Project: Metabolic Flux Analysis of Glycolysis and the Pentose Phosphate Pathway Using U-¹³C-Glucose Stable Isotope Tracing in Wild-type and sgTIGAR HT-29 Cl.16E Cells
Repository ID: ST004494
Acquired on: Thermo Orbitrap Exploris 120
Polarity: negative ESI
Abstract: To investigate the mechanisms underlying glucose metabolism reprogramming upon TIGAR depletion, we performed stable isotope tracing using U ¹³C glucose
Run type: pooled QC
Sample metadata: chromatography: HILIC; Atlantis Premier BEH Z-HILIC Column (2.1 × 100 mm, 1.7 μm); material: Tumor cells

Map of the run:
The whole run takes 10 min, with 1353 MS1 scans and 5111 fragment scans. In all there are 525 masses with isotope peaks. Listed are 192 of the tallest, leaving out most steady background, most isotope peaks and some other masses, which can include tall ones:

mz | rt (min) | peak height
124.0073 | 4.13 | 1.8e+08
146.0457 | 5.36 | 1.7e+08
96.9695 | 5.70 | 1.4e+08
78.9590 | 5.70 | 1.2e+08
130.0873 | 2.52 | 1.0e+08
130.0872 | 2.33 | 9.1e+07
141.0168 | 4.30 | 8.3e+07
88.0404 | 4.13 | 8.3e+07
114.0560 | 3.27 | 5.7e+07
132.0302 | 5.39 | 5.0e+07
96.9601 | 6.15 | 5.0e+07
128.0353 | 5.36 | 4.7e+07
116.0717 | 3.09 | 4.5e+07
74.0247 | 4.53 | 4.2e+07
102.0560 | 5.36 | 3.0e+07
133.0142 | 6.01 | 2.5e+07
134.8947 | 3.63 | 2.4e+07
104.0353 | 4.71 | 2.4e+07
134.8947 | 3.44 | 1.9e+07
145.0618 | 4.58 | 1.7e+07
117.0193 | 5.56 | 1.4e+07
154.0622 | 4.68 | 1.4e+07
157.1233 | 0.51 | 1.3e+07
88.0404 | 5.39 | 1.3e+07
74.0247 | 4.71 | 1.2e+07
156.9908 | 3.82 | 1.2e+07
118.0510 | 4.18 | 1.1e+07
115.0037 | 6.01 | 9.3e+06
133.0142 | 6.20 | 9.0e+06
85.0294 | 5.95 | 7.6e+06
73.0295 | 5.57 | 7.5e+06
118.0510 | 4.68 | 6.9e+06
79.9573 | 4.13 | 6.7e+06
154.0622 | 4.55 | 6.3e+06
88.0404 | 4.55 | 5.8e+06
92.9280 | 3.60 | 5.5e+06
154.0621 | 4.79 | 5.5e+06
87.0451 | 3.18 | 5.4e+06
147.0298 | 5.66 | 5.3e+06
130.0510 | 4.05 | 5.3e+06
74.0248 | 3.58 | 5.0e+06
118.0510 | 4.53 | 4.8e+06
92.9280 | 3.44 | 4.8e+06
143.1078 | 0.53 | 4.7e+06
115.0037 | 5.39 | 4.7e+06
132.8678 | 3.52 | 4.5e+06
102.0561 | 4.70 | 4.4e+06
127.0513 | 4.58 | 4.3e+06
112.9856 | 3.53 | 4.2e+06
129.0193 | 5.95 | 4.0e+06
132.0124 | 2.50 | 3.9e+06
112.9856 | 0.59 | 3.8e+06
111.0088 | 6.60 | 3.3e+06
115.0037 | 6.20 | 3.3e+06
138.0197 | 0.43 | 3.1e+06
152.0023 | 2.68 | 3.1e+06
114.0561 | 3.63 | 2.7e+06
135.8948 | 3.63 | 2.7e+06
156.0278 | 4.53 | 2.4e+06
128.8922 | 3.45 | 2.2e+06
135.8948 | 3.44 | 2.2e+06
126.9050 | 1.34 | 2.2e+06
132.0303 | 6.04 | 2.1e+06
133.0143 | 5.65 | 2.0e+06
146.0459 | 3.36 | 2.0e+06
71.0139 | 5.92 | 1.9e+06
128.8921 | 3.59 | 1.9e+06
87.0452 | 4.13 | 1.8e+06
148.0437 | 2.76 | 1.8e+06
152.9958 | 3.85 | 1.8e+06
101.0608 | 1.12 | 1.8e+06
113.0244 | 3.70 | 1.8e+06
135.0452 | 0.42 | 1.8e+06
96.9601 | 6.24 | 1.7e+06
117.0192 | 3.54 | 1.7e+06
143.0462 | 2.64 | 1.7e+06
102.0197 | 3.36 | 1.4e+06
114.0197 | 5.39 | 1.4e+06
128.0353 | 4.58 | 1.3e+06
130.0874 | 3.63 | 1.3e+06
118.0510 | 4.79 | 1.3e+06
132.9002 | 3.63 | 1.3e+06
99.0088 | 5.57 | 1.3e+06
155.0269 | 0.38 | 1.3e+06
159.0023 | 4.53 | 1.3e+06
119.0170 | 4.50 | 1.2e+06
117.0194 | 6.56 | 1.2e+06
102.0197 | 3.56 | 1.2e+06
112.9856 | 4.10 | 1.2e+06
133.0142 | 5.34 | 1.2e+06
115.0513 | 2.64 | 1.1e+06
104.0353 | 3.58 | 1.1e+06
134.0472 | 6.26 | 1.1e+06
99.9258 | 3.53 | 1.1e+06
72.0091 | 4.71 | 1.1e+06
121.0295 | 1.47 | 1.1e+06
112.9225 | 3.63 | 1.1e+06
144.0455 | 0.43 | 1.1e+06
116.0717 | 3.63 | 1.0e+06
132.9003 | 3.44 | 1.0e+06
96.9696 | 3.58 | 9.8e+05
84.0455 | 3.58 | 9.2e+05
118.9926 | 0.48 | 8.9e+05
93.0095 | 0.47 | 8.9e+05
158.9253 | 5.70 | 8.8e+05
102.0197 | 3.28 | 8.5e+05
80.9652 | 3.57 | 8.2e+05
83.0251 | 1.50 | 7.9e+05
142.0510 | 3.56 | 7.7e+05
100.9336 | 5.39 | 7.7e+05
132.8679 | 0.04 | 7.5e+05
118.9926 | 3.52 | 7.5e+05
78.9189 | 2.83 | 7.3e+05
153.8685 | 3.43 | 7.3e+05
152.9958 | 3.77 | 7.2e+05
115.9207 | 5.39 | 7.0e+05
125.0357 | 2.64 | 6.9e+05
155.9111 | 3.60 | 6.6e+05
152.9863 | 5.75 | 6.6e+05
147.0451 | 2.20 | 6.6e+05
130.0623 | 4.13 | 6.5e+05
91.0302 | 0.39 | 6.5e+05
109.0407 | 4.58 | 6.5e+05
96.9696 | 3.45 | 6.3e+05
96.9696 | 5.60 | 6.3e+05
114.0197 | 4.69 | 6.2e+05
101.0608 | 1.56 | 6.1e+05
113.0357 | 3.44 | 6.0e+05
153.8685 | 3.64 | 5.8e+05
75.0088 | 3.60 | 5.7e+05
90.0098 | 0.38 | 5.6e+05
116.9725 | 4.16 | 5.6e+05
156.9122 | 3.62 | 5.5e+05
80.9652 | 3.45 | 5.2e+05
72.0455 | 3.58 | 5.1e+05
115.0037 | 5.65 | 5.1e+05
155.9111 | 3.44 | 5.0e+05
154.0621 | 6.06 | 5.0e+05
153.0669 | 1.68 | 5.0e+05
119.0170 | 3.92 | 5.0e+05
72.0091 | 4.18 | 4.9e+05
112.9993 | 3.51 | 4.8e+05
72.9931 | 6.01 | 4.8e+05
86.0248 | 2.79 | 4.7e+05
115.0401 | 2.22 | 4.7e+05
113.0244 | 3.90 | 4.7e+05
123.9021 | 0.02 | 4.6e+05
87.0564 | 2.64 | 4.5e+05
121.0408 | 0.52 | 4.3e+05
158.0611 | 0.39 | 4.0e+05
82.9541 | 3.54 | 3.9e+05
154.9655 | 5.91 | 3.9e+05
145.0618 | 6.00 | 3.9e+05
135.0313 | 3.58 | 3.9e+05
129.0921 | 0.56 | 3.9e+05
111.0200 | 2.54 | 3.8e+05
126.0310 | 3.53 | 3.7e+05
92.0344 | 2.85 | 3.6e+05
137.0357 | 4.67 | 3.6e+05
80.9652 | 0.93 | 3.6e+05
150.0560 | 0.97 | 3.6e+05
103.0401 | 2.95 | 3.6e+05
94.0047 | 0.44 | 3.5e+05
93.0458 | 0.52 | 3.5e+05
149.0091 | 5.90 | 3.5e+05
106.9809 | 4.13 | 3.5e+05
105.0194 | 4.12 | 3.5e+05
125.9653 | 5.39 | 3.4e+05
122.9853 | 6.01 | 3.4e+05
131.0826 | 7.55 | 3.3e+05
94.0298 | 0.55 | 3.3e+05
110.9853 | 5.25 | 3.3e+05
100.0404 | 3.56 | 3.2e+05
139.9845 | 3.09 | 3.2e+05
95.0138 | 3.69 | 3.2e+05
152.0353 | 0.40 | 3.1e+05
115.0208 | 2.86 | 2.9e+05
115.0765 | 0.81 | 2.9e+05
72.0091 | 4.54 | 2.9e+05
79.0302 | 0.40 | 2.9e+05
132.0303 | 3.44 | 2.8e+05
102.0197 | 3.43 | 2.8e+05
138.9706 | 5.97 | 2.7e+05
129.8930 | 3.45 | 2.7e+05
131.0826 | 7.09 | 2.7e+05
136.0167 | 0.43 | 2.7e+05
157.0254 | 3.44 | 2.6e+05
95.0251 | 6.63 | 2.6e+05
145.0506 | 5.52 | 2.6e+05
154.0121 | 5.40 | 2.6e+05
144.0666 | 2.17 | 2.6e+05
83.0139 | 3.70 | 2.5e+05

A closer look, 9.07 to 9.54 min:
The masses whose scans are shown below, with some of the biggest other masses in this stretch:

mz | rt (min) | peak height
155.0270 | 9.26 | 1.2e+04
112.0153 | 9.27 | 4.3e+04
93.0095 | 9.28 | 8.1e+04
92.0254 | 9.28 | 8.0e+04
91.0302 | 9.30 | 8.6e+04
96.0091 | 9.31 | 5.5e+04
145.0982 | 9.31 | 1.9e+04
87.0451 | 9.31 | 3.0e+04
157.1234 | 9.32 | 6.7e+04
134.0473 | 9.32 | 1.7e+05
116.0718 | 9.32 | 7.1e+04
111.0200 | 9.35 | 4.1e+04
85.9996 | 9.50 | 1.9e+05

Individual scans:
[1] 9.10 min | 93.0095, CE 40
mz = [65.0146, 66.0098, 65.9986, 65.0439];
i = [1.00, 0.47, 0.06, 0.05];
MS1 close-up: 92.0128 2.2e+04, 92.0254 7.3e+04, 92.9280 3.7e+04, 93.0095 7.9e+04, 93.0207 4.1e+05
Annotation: Ion C4HN2O-, likely [M-H]- of C4H2N2O; structure open. (p = 0.97).
Possible structures for C4H2N2O [M-H]- (probability): 2-(hydroxymethylidene)propanedinitrile, N#CC(C#N)=CO: 0.29; something else: 0.71
Assigned peaks: m/z 65.0146 C3HN2- loss of CO; m/z 65.9986 C3NO- loss of HCN

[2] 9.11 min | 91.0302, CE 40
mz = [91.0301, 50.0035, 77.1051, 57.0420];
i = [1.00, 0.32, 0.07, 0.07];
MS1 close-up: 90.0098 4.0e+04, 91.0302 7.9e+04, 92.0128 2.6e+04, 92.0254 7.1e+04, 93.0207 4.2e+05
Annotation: Ion C5H3N2-, likely [M-H]- of C5H4N2; structure open. (p = 0.91).
Possible structures for C5H4N2 [M-H]- (probability): Pyrrole-2-carbonitrile, N#Cc1ccc[nH]1: 0.28; 1H-pyrrole-3-carbonitrile, N#Cc1cc[nH]c1: 0.04; something else: 0.68
Assigned peaks: m/z 50.0035 C3N- loss of C2H3N; m/z 91.0301 precursor

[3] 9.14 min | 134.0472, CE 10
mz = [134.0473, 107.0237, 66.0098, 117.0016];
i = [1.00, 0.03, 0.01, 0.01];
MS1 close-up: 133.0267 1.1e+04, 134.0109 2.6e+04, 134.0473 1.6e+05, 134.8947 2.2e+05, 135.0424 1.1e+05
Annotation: Ion formula C5H4N5-; adduct and structure open. (p = 1.00)

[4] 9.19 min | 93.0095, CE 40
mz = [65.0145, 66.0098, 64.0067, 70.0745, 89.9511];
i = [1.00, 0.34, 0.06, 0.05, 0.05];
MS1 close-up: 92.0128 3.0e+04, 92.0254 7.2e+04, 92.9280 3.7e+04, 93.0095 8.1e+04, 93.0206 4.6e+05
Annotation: Ion C4HN2O-, likely [M-H]- of C4H2N2O; structure open. (p = 0.97).
Possible structures for C4H2N2O [M-H]- (probability): 2-(hydroxymethylidene)propanedinitrile, N#CC(C#N)=CO: 0.29; something else: 0.71
Assigned peaks: m/z 65.0145 C3HN2- loss of CO

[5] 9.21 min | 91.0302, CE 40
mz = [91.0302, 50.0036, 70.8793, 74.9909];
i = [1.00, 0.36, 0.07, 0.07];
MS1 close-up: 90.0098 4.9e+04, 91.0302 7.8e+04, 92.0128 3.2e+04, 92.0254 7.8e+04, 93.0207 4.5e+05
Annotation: Ion C5H3N2-, likely [M-H]- of C5H4N2; structure open. (p = 0.90).
Possible structures for C5H4N2 [M-H]- (probability): Pyrrole-2-carbonitrile, N#Cc1ccc[nH]1: 0.28; 1H-pyrrole-3-carbonitrile, N#Cc1cc[nH]c1: 0.04; something else: 0.68
Assigned peaks: m/z 50.0036 C3N- loss of C2H3N; m/z 91.0302 precursor

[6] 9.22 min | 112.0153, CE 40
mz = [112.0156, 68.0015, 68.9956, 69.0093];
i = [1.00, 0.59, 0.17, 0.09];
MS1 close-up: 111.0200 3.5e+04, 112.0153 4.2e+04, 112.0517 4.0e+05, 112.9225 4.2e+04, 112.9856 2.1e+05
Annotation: Ion C3H2N3O2-, likely [M-H]- of C3H3N3O2; structure open. (p = 0.99).
Assigned peaks: m/z 68.0015 C2N2O-•; m/z 69.0093 C2HN2O- loss of HNCO; m/z 112.0156 precursor

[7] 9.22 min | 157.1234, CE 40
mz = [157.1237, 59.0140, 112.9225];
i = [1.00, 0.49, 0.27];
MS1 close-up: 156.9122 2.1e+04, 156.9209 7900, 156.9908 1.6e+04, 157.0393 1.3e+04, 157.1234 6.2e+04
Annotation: Ion C9H17O2-, likely [M-H]- of C9H18O2; structure open. (p = 0.98).
Possible structures for C9H18O2 [M-H]- (probability): 3-ethyl-3,4-dimethylpentanoic acid, CCC(C)(CC(=O)O)C(C)C: 0.04; 3,5,5-trimethyl-hexanoic acid, CC(CC(=O)O)CC(C)(C)C: 0.04; Heptyl acetate, CCCCCCCOC(C)=O: 0.04; something else: 0.88
Assigned peaks: m/z 59.0140 C2H3O2- loss of C7H14; m/z 157.1237 precursor

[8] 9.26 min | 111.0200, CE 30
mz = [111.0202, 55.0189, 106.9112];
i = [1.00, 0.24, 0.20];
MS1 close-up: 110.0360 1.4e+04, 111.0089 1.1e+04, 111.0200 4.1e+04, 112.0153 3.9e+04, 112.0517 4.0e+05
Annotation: Ion formula C4H3N2O2-; adduct and structure open. Another ion of the same compound would help confirm this. (p = 0.96).
Assigned peaks: m/z 55.0189 C3H3O- loss of CN2O; m/z 111.0202 precursor

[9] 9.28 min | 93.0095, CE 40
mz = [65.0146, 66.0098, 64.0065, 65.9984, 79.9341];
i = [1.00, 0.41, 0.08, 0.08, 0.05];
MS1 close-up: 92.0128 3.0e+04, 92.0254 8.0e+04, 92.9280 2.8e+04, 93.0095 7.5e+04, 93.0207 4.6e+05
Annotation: Ion C4HN2O-, likely [M-H]- of C4H2N2O; structure open. (p = 0.97).
Possible structures for C4H2N2O [M-H]- (probability): 2-(hydroxymethylidene)propanedinitrile, N#CC(C#N)=CO: 0.29; something else: 0.71
Assigned peaks: m/z 65.0146 C3HN2- loss of CO; m/z 65.9984 C3NO- loss of HCN

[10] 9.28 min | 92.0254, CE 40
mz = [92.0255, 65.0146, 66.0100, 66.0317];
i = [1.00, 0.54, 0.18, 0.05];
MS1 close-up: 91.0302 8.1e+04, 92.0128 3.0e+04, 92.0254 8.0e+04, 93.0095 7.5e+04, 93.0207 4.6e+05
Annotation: Ion C4H2N3-, likely [M-H]- of C4H3N3; structure open. (p = 0.92).
Assigned peaks: m/z 65.0146 C3HN2- loss of HCN; m/z 92.0255 precursor

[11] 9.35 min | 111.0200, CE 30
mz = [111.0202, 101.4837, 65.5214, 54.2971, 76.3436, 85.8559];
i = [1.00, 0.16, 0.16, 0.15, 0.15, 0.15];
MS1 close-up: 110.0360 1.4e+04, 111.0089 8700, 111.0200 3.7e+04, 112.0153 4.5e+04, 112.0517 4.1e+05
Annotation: Ion formula C4H3N2O2-; adduct and structure open. Another ion of the same compound would help confirm this.

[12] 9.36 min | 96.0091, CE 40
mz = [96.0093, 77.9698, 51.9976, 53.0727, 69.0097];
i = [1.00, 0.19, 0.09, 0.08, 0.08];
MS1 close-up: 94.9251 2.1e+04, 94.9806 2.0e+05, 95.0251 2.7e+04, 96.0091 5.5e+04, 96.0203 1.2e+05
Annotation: Ion formula probably C4H2NO2-. The spectrum may be mixed.

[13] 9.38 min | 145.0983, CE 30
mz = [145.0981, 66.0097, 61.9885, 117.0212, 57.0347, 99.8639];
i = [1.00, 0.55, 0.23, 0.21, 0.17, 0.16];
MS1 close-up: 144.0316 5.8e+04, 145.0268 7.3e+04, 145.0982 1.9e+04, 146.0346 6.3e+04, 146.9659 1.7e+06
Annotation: Ion formula probably C6H13N2O2-. The spectrum may be mixed.

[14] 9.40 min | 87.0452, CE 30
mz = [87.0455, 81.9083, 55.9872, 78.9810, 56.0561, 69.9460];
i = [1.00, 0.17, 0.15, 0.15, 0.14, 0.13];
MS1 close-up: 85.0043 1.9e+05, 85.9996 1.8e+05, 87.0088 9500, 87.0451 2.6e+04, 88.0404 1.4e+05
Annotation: Ion formula probably C4H7O2-.

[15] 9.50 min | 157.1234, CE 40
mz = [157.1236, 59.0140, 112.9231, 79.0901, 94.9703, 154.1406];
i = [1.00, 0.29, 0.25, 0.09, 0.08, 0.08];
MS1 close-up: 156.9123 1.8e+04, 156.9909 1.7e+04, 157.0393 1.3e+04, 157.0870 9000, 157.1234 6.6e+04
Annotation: Ion C9H17O2-, likely [M-H]- of C9H18O2; structure open. The spectrum may be mixed.

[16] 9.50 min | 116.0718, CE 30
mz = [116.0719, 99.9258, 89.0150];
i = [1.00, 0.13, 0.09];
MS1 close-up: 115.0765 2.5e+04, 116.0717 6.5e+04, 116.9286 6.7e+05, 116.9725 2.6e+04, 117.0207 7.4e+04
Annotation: Ion formula probably C5H10NO2-.

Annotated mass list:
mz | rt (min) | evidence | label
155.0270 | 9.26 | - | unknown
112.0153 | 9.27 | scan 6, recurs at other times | probably C3H3N3O2 [M-H]- (perhaps background, or a peak's tail)
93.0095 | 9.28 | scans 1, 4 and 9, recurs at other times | probably C4H2N2O [M-H]- (perhaps background, or a peak's tail)
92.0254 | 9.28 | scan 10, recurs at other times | probably C4H3N3 [M-H]- (perhaps background, or a peak's tail)
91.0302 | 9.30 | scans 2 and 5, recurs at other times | probably C5H4N2 [M-H]- (perhaps background, or a peak's tail)
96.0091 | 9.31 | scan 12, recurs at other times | tentatively C4H2NO2- (the spectrum may be mixed) (perhaps background, or a peak's tail)
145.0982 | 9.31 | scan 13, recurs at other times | tentatively C6H13N2O2- (the spectrum may be mixed) (perhaps background, or a peak's tail)
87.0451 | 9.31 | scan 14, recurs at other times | tentatively C4H7O2- (perhaps background, or a peak's tail)
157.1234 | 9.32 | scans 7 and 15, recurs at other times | probably C9H18O2 [M-H]- (perhaps background, or a peak's tail)
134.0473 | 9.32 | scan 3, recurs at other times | C5H4N5- (perhaps background, or a peak's tail)
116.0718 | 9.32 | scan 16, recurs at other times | tentatively C5H10NO2- (perhaps background, or a peak's tail)
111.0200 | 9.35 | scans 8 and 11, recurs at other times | probably C4H3N2O2- (perhaps background, or a peak's tail)
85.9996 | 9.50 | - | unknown